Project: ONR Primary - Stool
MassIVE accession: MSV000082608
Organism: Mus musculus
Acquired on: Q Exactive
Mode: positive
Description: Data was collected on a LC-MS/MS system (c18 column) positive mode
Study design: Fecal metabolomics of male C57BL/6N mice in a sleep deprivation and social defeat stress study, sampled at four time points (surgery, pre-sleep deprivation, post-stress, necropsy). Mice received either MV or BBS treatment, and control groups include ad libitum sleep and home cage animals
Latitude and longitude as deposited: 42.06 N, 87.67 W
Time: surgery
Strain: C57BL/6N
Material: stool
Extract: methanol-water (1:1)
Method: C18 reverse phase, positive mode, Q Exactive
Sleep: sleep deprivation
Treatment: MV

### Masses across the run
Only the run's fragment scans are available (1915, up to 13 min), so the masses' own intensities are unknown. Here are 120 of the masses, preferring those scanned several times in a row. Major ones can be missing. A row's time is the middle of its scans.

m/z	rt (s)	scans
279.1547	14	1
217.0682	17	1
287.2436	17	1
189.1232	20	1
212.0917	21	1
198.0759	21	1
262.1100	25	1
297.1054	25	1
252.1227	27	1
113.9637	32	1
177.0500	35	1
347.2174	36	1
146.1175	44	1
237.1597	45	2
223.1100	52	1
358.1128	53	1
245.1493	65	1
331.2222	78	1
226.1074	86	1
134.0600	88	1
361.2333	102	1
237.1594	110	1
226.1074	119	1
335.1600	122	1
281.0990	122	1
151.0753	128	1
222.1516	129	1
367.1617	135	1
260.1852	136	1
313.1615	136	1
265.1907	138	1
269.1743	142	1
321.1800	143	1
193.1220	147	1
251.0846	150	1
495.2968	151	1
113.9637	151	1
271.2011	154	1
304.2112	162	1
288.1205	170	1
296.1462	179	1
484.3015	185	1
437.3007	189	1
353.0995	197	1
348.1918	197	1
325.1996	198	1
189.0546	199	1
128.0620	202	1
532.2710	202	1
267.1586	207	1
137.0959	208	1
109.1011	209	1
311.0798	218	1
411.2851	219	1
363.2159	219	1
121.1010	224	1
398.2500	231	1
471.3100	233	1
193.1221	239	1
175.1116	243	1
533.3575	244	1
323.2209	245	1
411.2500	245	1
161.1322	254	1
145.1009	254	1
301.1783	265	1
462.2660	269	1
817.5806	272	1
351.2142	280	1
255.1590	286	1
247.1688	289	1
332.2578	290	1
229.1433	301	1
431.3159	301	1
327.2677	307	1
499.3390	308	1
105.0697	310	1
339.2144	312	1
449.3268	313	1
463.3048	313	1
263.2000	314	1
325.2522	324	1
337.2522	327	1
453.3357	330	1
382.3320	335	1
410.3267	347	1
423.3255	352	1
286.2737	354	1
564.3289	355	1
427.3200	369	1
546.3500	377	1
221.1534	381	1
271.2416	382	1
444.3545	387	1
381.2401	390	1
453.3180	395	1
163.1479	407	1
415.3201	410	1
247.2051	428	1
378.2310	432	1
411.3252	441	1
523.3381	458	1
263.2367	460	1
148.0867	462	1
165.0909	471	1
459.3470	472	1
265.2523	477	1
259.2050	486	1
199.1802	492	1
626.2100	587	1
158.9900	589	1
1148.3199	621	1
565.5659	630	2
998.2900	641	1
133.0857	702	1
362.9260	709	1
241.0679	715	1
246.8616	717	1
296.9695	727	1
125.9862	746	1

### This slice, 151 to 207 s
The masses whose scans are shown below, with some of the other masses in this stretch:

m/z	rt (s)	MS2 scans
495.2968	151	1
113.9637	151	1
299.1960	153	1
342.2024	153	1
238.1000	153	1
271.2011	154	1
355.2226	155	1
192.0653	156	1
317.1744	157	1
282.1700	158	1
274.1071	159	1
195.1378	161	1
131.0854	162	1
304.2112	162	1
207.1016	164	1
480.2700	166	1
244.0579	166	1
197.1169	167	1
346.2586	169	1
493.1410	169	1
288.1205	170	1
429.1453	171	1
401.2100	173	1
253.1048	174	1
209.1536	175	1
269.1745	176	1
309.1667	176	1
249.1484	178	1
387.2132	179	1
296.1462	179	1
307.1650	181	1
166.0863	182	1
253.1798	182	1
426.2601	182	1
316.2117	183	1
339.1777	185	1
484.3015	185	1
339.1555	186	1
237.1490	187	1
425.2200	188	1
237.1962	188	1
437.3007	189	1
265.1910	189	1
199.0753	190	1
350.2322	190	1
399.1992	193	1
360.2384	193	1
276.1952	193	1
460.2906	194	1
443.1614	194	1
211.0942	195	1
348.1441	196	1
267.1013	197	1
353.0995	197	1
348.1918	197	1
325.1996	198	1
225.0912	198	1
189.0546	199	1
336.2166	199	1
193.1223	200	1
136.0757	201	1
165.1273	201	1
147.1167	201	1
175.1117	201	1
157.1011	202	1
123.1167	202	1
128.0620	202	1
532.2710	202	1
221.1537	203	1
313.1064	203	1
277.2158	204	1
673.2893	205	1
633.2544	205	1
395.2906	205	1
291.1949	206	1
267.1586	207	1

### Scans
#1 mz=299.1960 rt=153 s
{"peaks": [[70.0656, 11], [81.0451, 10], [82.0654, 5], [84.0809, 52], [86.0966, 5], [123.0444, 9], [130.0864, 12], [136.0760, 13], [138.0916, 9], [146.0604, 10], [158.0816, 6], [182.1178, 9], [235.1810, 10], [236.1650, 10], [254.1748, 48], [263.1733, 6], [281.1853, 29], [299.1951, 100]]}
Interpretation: Tentative composition C15H27N2O4+.
Ranked candidates: 2-amino-6-(2,10-dioxoazecan-1-yl)hexanoic acid, NC(CCCCN1C(=O)CCCCCCCC1=O)C(=O)O as [M+H]+: 0.07; 9-[[(5S)-5-amino-5-carboxypentyl]amino]-9-oxononanoic acid, NC(CCCCNC(=O)CCCCCCCC(=O)O)C(=O)O as [M+H-H2O]+: 0.04; N-(2E)-TCO-lysine, NC(CCCCNC(=O)OC1C=CCCCCC1)C(=O)O as [M+H]+: 0.04; none of these: 0.85
Peak formulas, by exact mass: 299.1951 = C15H27N2O4+ precursor; 281.1853 = C15H25N2O3+ (H2O lost); 254.1748 = C14H24NO3+ (CH3NO lost); 236.1650 = C14H22NO2+ (CH5NO2 lost); 235.1810 = C14H23N2O+ (CH2O2 + H2O lost); 182.1178 = C10H16NO2+ (C5H11NO2 lost); 158.0816 = C7H12NO3+ (C8H15NO lost); 146.0604 = C9H8NO+; 138.0916 = C8H12NO+ (C7H15NO3 lost); 136.0760 = C8H10NO+ (C7H17NO3 lost); 130.0864 = C6H12NO2+ (C9H15NO2 lost); 123.0444 = C7H7O2+ (C8H20N2O2 lost); 86.0966 = C5H12N+; 84.0809 = C5H10N+; 82.0654 = C5H8N+; 81.0451 = C4H5N2+; 70.0656 = C4H8N+

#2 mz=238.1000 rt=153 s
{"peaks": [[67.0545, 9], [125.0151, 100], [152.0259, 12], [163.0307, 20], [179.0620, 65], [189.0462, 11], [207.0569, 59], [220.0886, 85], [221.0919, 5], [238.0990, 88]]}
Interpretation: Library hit: Ketamine; C13H16ClNO; [M+H]+; CNC1(c2ccccc2Cl)CCCCC1=O. Class: Benzene and substituted derivatives.
Peak formulas, by exact mass: 238.0990 = C13H17ClNO+ precursor; 220.0886 = C13H15ClN+ (H2O lost); 207.0569 = C12H12ClO+ (CH5N lost); 189.0462 = C12H10Cl+; 179.0620 = C11H12Cl+ (C2H5NO lost); 163.0307 = C10H8Cl+ (C3H9NO lost); 152.0259 = C8H7ClN+ (C5H10O lost); 125.0151 = C7H6Cl+ chlorobenzyl; 67.0545 = C5H7+ (C8H10ClNO lost)

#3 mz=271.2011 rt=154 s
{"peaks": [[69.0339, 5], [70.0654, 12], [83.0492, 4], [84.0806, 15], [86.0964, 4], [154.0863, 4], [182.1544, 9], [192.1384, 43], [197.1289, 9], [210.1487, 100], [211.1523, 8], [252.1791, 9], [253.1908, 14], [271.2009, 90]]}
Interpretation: Tentative composition C14H27N2O3+.
Peak formulas, by exact mass: 271.2009 = C14H27N2O3+ precursor; 253.1908 = C14H25N2O2+ (H2O lost); 210.1487 = C12H20NO2+ (C2H7NO lost); 197.1289 = C10H17N2O2+ (C4H10O lost); 192.1384 = C12H18NO+; 182.1544 = C11H20NO+ (C3H7NO2 lost); 154.0863 = C8H12NO2+ (C6H15NO lost); 86.0964 = C5H12N+ (C9H15NO3 lost); 84.0806 = C5H10N+ (C9H17NO3 lost); 83.0492 = C5H7O+ (C9H20N2O2 lost); 70.0654 = C4H8N+; 69.0339 = C4H5O+

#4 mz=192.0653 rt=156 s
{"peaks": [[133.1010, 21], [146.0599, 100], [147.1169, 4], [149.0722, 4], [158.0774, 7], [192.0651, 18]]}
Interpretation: C10H10NO3+; most likely C10H9NO3 as [M+H]+. No structure assigned.
Ranked candidates for C10H9NO3 [M+H]+: 5-hydroxyindole-3-acetic acid, O=C(O)Cc1c[nH]c2ccc(O)cc12: 0.37; (2-oxo-2,3-dihydro-1H-indol-3-yl)acetic acid, O=C(O)CC1C(O)=Nc2ccccc21: 0.12; none of these: 0.51
Peak formulas, by exact mass: 192.0651 = C10H10NO3+ precursor; 146.0599 = C9H8NO+ (CH2O2 lost)

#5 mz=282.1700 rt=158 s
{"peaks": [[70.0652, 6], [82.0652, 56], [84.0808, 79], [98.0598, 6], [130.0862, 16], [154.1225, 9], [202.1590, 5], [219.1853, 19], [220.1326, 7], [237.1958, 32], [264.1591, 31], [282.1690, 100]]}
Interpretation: The ion is C15H24NO4+.
Peak formulas, by exact mass: 282.1690 = C15H24NO4+ precursor; 264.1591 = C15H22NO3+ (H2O lost); 220.1326 = C13H18NO2+ (C2H6O2 lost); 202.1590 = C14H20N+ (CH4O4 lost); 154.1225 = C9H16NO+ (C6H8O3 lost); 130.0862 = C6H12NO2+ (C9H12O2 lost); 98.0598 = C5H8NO+ (C10H16O3 lost); 84.0808 = C5H10N+ (C10H14O4 lost); 82.0652 = C5H8N+; 70.0652 = C4H8N+

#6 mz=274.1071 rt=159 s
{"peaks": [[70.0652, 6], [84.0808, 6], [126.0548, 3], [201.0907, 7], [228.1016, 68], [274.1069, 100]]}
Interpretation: The ion is C15H16NO4+.
Ranked candidates for C15H15NO4 [M+H]+: 2-[(1,4-dioxonaphthalen-2-yl)amino]-3-methylbutanoic acid, CC(C)C(NC1=CC(=O)c2ccccc2C1=O)C(=O)O: 0.08; Cc1cc(O)cc(=O)n1C(Cc1ccccc1)C(=O)O: 0.04; none of these: 0.88
Peak formulas, by exact mass: 274.1069 = C15H16NO4+ precursor; 228.1016 = C14H14NO2+ (CH2O2 lost); 201.0907 = C13H13O2+ (C2H3NO2 lost); 126.0548 = C6H8NO2+ (C9H8O2 lost); 84.0808 = C5H10N+ (C10H6O4 lost); 70.0652 = C4H8N+

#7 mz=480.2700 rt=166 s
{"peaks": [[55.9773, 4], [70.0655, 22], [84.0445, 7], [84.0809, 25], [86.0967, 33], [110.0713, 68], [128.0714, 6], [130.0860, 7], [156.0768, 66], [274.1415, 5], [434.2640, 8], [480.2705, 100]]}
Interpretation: Tentative composition C24H38N3O7+. This ion alone may not settle the call.
Peak formulas, by exact mass: 480.2705 = C24H38N3O7+ precursor; 434.2640 = C23H36N3O5+ (CH2O2 lost); 156.0768 = C6H10N3O2+; 130.0860 = C6H12NO2+; 128.0714 = C6H10NO2+; 110.0713 = C5H8N3+; 86.0967 = C5H12N+; 84.0809 = C5H10N+; 84.0445 = C4H6NO+; 70.0655 = C4H8N+

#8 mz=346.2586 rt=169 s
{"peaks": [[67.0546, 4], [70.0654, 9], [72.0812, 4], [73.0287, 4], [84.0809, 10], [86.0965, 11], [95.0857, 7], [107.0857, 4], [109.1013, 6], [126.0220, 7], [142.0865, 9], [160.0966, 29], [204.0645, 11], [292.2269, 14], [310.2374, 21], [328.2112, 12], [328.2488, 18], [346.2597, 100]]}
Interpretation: C18H36NO5+; most likely C18H35NO5 as [M+H]+. No structure assigned.
Ranked candidates for C18H35NO5 [M+H]+: CC1NC(CCC(O)CCCCCCC(O)CC(=O)O)CCC1O: 0.06; Broussonetine C, O=C(CCCO)CCCCCCCCCC1NC(CO)C(O)C1O: 0.04; none of these: 0.90
Peak formulas, by exact mass: 346.2597 = C18H36NO5+ precursor; 328.2488 = C18H34NO4+ (H2O lost); 310.2374 = C18H32NO3+ (2 H2O lost); 292.2269 = C18H30NO2+ (3 H2O lost); 160.0966 = C7H14NO3+ (C11H22O2 lost); 142.0865 = C7H12NO2+; 109.1013 = C8H13+; 107.0857 = C8H11+; 95.0857 = C7H11+; 86.0965 = C5H12N+; 84.0809 = C5H10N+; 73.0287 = C3H5O2+; 72.0812 = C4H10N+; 70.0654 = C4H8N+; 67.0546 = C5H7+

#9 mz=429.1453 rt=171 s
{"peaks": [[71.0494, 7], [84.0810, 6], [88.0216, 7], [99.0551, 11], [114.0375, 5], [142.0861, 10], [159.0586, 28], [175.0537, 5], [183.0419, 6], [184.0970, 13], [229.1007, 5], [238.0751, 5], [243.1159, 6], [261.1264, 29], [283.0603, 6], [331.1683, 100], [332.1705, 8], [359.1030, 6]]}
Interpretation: C15H30N2O8PS+; most likely C15H29N2O8PS as [M+H]+. No structure assigned. Likely class: Carboxylic acids and derivatives.
Ranked candidates for C15H29N2O8PS [M+H]+: butanoyl-4'-phosphopantetheine, CCCC(=O)SCCNC(=O)CCNC(=O)C(O)C(C)(C)COP(=O)(O)O: 0.48; none of these: 0.52
Peak formulas, by exact mass: 359.1030 = C11H24N2O7PS+ (C4H6O lost); 331.1683 = C15H27N2O4S+ (H3PO4 lost); 261.1264 = C11H21N2O3S+ (C4H9O5P lost); 243.1159 = C11H19N2O2S+ (C4H11O6P lost); 229.1007 = C10H17N2O2S+; 184.0970 = C9H14NO3+; 183.0419 = C5H12O5P+; 159.0586 = C6H11N2OS+; 142.0861 = C7H12NO2+; 114.0375 = C5H8NS+; 99.0551 = C4H7N2O+; 88.0216 = C3H6NS+; 84.0810 = C5H10N+; 71.0494 = C4H7O+

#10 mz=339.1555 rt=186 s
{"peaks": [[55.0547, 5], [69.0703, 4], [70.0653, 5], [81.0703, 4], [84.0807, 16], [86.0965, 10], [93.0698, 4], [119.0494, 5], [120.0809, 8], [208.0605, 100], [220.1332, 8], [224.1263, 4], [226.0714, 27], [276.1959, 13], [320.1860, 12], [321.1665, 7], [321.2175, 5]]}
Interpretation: Tentative composition C16H23N2O6+. The call may need more than this one scan.
Peak formulas, by exact mass: 226.0714 = C10H12NO5+ (C6H11NO lost); 220.1332 = C13H18NO2+ (C3H5NO4 lost); 208.0605 = C10H10NO4+ (C6H13NO2 lost); 120.0809 = C8H10N+; 119.0494 = C8H7O+; 93.0698 = C7H9+; 86.0965 = C5H12N+; 84.0807 = C5H10N+; 81.0703 = C6H9+; 70.0653 = C4H8N+; 69.0703 = C5H9+; 55.0547 = C4H7+

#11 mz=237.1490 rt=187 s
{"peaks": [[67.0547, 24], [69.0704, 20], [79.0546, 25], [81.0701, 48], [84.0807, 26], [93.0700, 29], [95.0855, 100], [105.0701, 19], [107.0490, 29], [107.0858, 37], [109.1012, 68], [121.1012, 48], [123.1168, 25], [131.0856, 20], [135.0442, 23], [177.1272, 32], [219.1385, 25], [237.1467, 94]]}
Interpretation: Precursor loses H2O to 219.1385, C2H4O2 to 177.1272. Fragments with one fitting formula: 131.0856 C10H11+, 123.1168 C9H15+, 121.1012 C9H13+, 109.1012 C8H13+, 107.0858 C8H11+, 107.0490 C7H7O+, 105.0701 C8H9+, 95.0855 C7H11+, 93.0700 C7H9+, 84.0807 C5H10N+, 81.0701 C6H9+, 79.0546 C6H7+, 69.0704 C5H9+, 67.0547 C5H7+. Often a marker: 84.0807 (lysine or pipecolate immonium); isomers are possible. No confident formula. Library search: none.

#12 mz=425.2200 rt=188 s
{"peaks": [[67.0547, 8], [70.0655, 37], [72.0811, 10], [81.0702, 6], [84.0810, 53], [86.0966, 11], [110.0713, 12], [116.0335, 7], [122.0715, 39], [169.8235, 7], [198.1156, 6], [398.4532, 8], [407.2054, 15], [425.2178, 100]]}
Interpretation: Fragments with one fitting formula: 122.0715 C6H8N3+, 116.0335 C4H6NO3+, 110.0713 C5H8N3+, 86.0966 C5H12N+, 84.0810 C5H10N+, 81.0702 C6H9+, 72.0811 C4H10N+, 70.0655 C4H8N+, 67.0547 C5H7+. Often a marker: 110.0713 (histidine immonium), 86.0966 (leucine or isoleucine immonium), 84.0810 (lysine or pipecolate immonium); isomers are possible. No confident formula. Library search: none.

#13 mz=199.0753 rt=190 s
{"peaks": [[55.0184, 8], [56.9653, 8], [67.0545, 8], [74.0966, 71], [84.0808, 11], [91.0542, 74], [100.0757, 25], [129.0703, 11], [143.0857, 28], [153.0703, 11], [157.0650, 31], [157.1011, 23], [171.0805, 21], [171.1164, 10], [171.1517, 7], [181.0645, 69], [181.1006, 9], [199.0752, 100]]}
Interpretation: Precursor loses H2O to 181.0645, CO to 171.0805, C2H2O to 157.0650, CH2O2 to 153.0703. Fragments with one fitting formula: 153.0703 C12H9+, 143.0857 C11H11+, 129.0703 C10H9+, 91.0542 C7H7+, 84.0808 C5H10N+, 74.0966 C4H12N+, 67.0545 C5H7+, 55.0184 C3H3O+. Often a marker: 91.0542 (benzyl or tropylium), 84.0808 (lysine or pipecolate immonium); isomers are possible. No confident formula. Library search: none.

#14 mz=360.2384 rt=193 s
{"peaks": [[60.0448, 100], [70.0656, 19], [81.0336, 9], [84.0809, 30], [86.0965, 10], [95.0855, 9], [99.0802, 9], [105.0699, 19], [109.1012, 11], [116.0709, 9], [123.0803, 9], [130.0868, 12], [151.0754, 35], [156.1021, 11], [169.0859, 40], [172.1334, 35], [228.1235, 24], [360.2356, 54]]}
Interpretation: Candidate ion formulas, none certain: C18H34NO6+ 0.68. If C18H34NO6+: fragment formulas: 228.1235 C11H18NO4+, 172.1334 C9H18NO2+, 169.0859 C9H13O3+, 156.1021 C8H14NO2+, 151.0754 C9H11O2+, 130.0868 C6H12NO2+, 123.0803 C8H11O+, 116.0709 C5H10NO2+, 109.1012 C8H13+, 105.0699 C8H9+, 99.0802 C6H11O+, 95.0855 C7H11+, 86.0965 C5H12N+, 84.0809 C5H10N+, 81.0336 C5H5O+, 70.0656 C4H8N+, 60.0448 C2H6NO+. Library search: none.

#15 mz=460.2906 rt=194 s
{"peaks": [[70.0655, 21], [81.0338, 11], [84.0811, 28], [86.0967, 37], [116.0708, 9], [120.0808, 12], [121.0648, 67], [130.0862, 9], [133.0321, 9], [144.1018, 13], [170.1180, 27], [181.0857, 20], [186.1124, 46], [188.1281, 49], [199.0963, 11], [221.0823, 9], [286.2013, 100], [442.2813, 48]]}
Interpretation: Precursor loses H2O to 442.2813. Candidate ion formulas, none certain: C23H42NO8+ 0.70. If C23H42NO8+: fragment formulas: 442.2813 C23H40NO7+, 286.2013 C15H28NO4+, 199.0963 C10H15O4+, 188.1281 C9H18NO3+, 186.1124 C9H16NO3+, 181.0857 C10H13O3+, 170.1180 C9H16NO2+, 144.1018 C7H14NO2+, 130.0862 C6H12NO2+, 121.0648 C8H9O+, 120.0808 C8H10N+, 116.0708 C5H10NO2+, 86.0967 C5H12N+, 84.0811 C5H10N+, 81.0338 C5H5O+, 70.0655 C4H8N+. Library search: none.

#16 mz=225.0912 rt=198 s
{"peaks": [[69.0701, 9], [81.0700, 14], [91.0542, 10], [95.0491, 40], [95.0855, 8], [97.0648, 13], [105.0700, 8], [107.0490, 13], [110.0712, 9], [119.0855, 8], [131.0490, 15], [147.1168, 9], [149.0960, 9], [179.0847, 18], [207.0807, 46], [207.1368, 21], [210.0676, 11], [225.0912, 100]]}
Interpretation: The ion is C15H13O2+.
Peak formulas, by exact mass: 225.0912 = C15H13O2+ precursor; 210.0676 = C14H10O2+•; 207.0807 = C15H11O+ (H2O lost); 179.0847 = C14H11+ (CH2O2 lost); 131.0490 = C9H7O+ (C6H6O lost); 107.0490 = C7H7O+ (C8H6O lost); 105.0700 = C8H9+ (C7H4O2 lost); 95.0491 = C6H7O+ (C9H6O lost); 91.0542 = C7H7+ (C8H6O2 lost)

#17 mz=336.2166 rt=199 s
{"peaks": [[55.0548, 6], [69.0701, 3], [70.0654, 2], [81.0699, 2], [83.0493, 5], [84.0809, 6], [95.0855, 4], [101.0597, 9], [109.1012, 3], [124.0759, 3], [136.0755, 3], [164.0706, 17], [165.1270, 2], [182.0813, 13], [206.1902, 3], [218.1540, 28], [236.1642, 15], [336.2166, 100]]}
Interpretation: The ion is C19H30NO4+.
Peak formulas, by exact mass: 336.2166 = C19H30NO4+ precursor; 236.1642 = C14H22NO2+ (C5H8O2 lost); 218.1540 = C14H20NO+ (C5H10O3 lost); 206.1902 = C14H24N+ (C5H6O4 lost); 182.0813 = C9H12NO3+ (C10H18O lost); 165.1270 = C11H17O+ (C8H13NO3 lost); 164.0706 = C9H10NO2+ (C10H20O2 lost); 136.0755 = C8H10NO+; 124.0759 = C7H10NO+; 109.1012 = C8H13+; 101.0597 = C5H9O2+; 95.0855 = C7H11+; 84.0809 = C5H10N+; 83.0493 = C5H7O+; 81.0699 = C6H9+; 70.0654 = C4H8N+; 69.0701 = C5H9+; 55.0548 = C4H7+

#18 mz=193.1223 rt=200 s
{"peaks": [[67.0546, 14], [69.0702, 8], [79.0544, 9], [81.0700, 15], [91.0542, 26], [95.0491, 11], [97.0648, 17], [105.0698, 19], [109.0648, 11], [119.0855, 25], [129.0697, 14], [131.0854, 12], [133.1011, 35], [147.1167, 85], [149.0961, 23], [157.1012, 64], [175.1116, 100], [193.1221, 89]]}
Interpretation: The ion is C12H17O2+.
Peak formulas, by exact mass: 193.1221 = C12H17O2+ precursor; 175.1116 = C12H15O+ (H2O lost); 157.1012 = C12H13+ (2 H2O lost); 149.0961 = C10H13O+ (C2H4O lost); 147.1167 = C11H15+ (CH2O2 lost); 133.1011 = C10H13+ (C2H4O2 lost); 131.0854 = C10H11+ (C2H6O2 lost); 129.0697 = C10H9+; 119.0855 = C9H11+ (C3H6O2 lost); 109.0648 = C7H9O+ (C5H8O lost); 105.0698 = C8H9+ (C4H8O2 lost); 97.0648 = C6H9O+ (C6H8O lost); 95.0491 = C6H7O+ (C6H10O lost); 91.0542 = C7H7+ (C5H10O2 lost); 81.0700 = C6H9+ (C6H8O2 lost); 79.0544 = C6H7+ (C6H10O2 lost); 69.0702 = C5H9+ (C7H8O2 lost); 67.0546 = C5H7+ (C7H10O2 lost)

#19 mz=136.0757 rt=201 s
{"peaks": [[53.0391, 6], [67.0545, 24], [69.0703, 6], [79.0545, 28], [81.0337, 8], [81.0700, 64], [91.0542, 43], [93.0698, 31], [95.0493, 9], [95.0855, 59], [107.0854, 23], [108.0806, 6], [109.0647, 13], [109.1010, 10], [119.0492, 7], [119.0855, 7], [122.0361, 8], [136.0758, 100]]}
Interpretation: The ion is C8H10NO+.
Peak formulas, by exact mass: 136.0758 = C8H10NO+ precursor; 119.0492 = C8H7O+ (NH3 lost); 109.0647 = C7H9O+ (HCN lost); 108.0806 = C7H10N+ (CO lost); 95.0493 = C6H7O+ (C2H3N lost); 93.0698 = C7H9+ (HNCO lost); 91.0542 = C7H7+ (CH3NO lost); 81.0700 = C6H9+ (C2HNO lost); 81.0337 = C5H5O+ (C3H5N lost); 79.0545 = C6H7+ (C2H3NO lost); 69.0703 = C5H9+ (C3HNO lost); 67.0545 = C5H7+ (C3H3NO lost); 53.0391 = C4H5+ (C4H5NO lost)

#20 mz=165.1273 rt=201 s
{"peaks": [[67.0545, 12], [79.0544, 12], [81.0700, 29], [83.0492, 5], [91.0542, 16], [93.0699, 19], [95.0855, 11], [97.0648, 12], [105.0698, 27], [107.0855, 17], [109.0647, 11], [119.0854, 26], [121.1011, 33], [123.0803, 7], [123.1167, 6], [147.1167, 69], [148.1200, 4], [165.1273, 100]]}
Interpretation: The ion is C11H17O+. Likely class: Organooxygen compounds. May be an in-source fragment.
Peak formulas, by exact mass: 165.1273 = C11H17O+ precursor; 147.1167 = C11H15+ (H2O lost); 123.1167 = C9H15+ (C2H2O lost); 123.0803 = C8H11O+ (C3H6 lost); 121.1011 = C9H13+ (C2H4O lost); 119.0854 = C9H11+ (C2H6O lost); 109.0647 = C7H9O+ (C4H8 lost); 107.0855 = C8H11+ (C3H6O lost); 105.0698 = C8H9+ (C3H8O lost); 97.0648 = C6H9O+ (C5H8 lost); 95.0855 = C7H11+ (C4H6O lost); 93.0699 = C7H9+ (C4H8O lost); 91.0542 = C7H7+ (C4H10O lost); 83.0492 = C5H7O+ (C6H10 lost); 81.0700 = C6H9+ (C5H8O lost); 79.0544 = C6H7+ (C5H10O lost); 67.0545 = C5H7+ (C6H10O lost)

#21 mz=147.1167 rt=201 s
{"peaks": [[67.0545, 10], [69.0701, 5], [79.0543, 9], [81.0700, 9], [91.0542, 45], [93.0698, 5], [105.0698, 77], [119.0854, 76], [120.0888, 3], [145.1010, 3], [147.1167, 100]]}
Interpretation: The ion is C11H15+.
Peak formulas, by exact mass: 147.1167 = C11H15+ precursor; 119.0854 = C9H11+ (C2H4 lost); 105.0698 = C8H9+ (C3H6 lost); 93.0698 = C7H9+ (C4H6 lost); 91.0542 = C7H7+ (C4H8 lost); 81.0700 = C6H9+ (C5H6 lost); 79.0543 = C6H7+ (C5H8 lost); 69.0701 = C5H9+ (C6H6 lost); 67.0545 = C5H7+ (C6H8 lost)

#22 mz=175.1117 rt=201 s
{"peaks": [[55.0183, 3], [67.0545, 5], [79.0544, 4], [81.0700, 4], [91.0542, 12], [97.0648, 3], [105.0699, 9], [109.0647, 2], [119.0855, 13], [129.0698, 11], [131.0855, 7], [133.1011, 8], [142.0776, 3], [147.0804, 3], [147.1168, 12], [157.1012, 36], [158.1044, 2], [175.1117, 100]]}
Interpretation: The ion is C12H15O+. May be an in-source fragment.
Peak formulas, by exact mass: 175.1117 = C12H15O+ precursor; 157.1012 = C12H13+ (H2O lost); 147.1168 = C11H15+ (CO lost); 147.0804 = C10H11O+ (C2H4 lost); 133.1011 = C10H13+ (C2H2O lost); 131.0855 = C10H11+ (C2H4O lost); 129.0698 = C10H9+ (C2H6O lost); 119.0855 = C9H11+ (C3H4O lost); 109.0647 = C7H9O+ (C5H6 lost); 105.0699 = C8H9+ (C4H6O lost); 97.0648 = C6H9O+ (C6H6 lost); 91.0542 = C7H7+ (C5H8O lost); 81.0700 = C6H9+ (C6H6O lost); 79.0544 = C6H7+ (C6H8O lost); 67.0545 = C5H7+ (C7H8O lost); 55.0183 = C3H3O+ (C9H12 lost)

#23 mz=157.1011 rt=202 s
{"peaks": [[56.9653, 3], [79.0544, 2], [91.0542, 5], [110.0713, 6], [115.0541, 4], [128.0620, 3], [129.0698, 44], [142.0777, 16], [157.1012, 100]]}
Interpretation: The ion is C12H13+.
Peak formulas, by exact mass: 157.1012 = C12H13+ precursor; 142.0777 = C11H10+•; 129.0698 = C10H9+ (C2H4 lost); 115.0541 = C9H7+ (C3H6 lost); 91.0542 = C7H7+ (C5H6 lost); 79.0544 = C6H7+ (C6H6 lost)

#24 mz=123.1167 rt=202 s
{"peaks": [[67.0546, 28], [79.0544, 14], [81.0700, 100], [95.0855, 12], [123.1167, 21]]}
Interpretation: The ion is C9H15+. May be an in-source fragment.
Peak formulas, by exact mass: 123.1167 = C9H15+ precursor; 95.0855 = C7H11+ (C2H4 lost); 81.0700 = C6H9+ (C3H6 lost); 79.0544 = C6H7+ (C3H8 lost); 67.0546 = C5H7+ (C4H8 lost)

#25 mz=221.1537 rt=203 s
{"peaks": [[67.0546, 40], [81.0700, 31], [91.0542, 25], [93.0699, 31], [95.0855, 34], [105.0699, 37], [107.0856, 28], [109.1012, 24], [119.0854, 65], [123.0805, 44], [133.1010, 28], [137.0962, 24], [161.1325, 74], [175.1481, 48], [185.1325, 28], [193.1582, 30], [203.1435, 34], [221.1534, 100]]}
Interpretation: The ion is C14H21O2+.
Peak formulas, by exact mass: 221.1534 = C14H21O2+ precursor; 203.1435 = C14H19O+ (H2O lost); 193.1582 = C13H21O+ (CO lost); 185.1325 = C14H17+ (2 H2O lost); 175.1481 = C13H19+ (CH2O2 lost); 161.1325 = C12H17+ (C2H4O2 lost); 137.0962 = C9H13O+ (C5H8O lost); 133.1010 = C10H13+ (C4H8O2 lost); 123.0805 = C8H11O+ (C6H10O lost); 119.0854 = C9H11+ (C5H10O2 lost); 109.1012 = C8H13+ (C6H8O2 lost); 107.0856 = C8H11+ (C6H10O2 lost); 105.0699 = C8H9+ (C6H12O2 lost); 95.0855 = C7H11+ (C7H10O2 lost); 93.0699 = C7H9+ (C7H12O2 lost); 91.0542 = C7H7+ (C7H14O2 lost); 81.0700 = C6H9+ (C8H12O2 lost); 67.0546 = C5H7+ (C9H14O2 lost)

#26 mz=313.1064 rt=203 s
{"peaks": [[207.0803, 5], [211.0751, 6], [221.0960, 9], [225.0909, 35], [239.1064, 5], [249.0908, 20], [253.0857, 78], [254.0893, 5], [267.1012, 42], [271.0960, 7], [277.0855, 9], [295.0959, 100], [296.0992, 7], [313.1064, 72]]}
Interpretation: C18H17O5+; most likely C18H16O5 as [M+H]+. No structure assigned.
Peak formulas, by exact mass: 313.1064 = C18H17O5+ precursor; 295.0959 = C18H15O4+ (H2O lost); 277.0855 = C18H13O3+ (2 H2O lost); 271.0960 = C16H15O4+ (C2H2O lost); 267.1012 = C17H15O3+ (CH2O2 lost); 253.0857 = C16H13O3+ (C2H4O2 lost); 249.0908 = C17H13O2+ (CH2O2 + H2O lost); 239.1064 = C16H15O2+ (C2H2O3 lost); 225.0909 = C15H13O2+ (C3H4O3 lost); 221.0960 = C16H13O+ (C2H4O4 lost); 211.0751 = C14H11O2+ (C4H6O3 lost); 207.0803 = C15H11O+ (C3H6O4 lost)

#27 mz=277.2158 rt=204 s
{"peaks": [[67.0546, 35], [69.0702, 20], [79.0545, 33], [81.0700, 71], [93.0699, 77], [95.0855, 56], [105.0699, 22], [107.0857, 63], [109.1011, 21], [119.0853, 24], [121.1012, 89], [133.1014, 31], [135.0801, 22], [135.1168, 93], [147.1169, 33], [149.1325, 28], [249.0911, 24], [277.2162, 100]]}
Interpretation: The ion is C18H29O2+.
Peak formulas, by exact mass: 277.2162 = C18H29O2+ precursor; 149.1325 = C11H17+ (C7H12O2 lost); 147.1169 = C11H15+ (C7H14O2 lost); 135.1168 = C10H15+ (C8H14O2 lost); 135.0801 = C9H11O+ (C9H18O lost); 133.1014 = C10H13+ (C8H16O2 lost); 121.1012 = C9H13+ (C9H16O2 lost); 119.0853 = C9H11+ (C9H18O2 lost); 109.1011 = C8H13+ (C10H16O2 lost); 107.0857 = C8H11+ (C10H18O2 lost); 105.0699 = C8H9+ (C10H20O2 lost); 95.0855 = C7H11+ (C11H18O2 lost); 93.0699 = C7H9+ (C11H20O2 lost); 81.0700 = C6H9+ (C12H20O2 lost); 79.0545 = C6H7+ (C12H22O2 lost); 69.0702 = C5H9+; 67.0546 = C5H7+

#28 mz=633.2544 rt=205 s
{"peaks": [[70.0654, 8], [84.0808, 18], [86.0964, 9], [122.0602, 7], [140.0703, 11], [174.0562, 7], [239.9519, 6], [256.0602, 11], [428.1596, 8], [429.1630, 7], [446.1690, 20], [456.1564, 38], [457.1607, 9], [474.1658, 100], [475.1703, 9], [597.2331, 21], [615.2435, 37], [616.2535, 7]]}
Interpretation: C33H37N4O9+; most likely C33H36N4O9 as [M+H]+. No structure assigned.
Peak formulas, by exact mass: 615.2435 = C33H35N4O8+ (H2O lost); 597.2331 = C33H33N4O7+ (2 H2O lost); 474.1658 = C26H24N3O6+ (C7H13NO3 lost); 446.1690 = C25H24N3O5+ (C8H13NO4 lost); 429.1630 = C17H25N4O9+; 428.1596 = C25H22N3O4+; 256.0602 = C14H10NO4+; 140.0703 = C7H10NO2+; 122.0602 = C7H8NO+; 86.0964 = C5H12N+; 84.0808 = C5H10N+; 70.0654 = C4H8N+

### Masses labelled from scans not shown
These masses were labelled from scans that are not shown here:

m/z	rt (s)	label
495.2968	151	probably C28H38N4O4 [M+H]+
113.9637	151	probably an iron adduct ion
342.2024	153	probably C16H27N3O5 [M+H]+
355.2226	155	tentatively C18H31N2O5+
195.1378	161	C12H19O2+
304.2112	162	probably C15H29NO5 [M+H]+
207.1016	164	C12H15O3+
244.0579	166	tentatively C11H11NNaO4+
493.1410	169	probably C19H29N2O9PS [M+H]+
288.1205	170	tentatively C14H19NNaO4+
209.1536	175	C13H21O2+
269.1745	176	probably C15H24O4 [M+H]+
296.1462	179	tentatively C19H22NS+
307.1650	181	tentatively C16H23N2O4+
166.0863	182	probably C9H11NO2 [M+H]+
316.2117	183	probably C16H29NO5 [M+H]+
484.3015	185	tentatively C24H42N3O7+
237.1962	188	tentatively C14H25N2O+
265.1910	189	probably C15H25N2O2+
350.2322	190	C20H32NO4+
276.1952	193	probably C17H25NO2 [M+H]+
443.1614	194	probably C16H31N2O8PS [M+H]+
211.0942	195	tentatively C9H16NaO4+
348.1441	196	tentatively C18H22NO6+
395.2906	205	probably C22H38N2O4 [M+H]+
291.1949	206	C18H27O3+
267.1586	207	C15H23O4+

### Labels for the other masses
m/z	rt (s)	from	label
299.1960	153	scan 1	tentatively C15H27N2O4+
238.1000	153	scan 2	putatively Ketamine, C13H16ClNO [M+H]+
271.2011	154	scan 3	tentatively C14H27N2O3+
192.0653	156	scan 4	probably C10H9NO3 [M+H]+
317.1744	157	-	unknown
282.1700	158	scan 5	C15H24NO4+
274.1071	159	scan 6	C15H16NO4+
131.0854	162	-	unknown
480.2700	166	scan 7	tentatively C24H38N3O7+
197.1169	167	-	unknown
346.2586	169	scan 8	probably C18H35NO5 [M+H]+
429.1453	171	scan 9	probably C15H29N2O8PS [M+H]+
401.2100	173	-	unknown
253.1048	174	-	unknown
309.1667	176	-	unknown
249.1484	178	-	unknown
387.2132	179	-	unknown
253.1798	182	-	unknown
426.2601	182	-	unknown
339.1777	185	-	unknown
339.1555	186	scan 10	tentatively C16H23N2O6+
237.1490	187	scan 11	unknown
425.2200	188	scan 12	unknown
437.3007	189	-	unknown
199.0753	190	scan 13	unknown
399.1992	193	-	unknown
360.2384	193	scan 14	unknown
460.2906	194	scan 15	unknown
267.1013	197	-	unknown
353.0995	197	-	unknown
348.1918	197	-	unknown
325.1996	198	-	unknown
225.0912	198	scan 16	C15H13O2+
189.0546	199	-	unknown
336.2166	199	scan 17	C19H30NO4+
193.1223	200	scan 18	C12H17O2+
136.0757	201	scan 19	C8H10NO+
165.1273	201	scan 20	C11H17O+
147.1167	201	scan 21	C11H15+
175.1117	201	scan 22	C12H15O+
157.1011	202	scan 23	C12H13+
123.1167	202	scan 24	C9H15+
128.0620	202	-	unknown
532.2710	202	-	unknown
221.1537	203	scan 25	C14H21O2+
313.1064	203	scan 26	probably C18H16O5 [M+H]+
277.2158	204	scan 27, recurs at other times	C18H29O2+ (perhaps background, or a peak's tail)
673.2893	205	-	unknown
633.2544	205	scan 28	probably C33H36N4O9 [M+H]+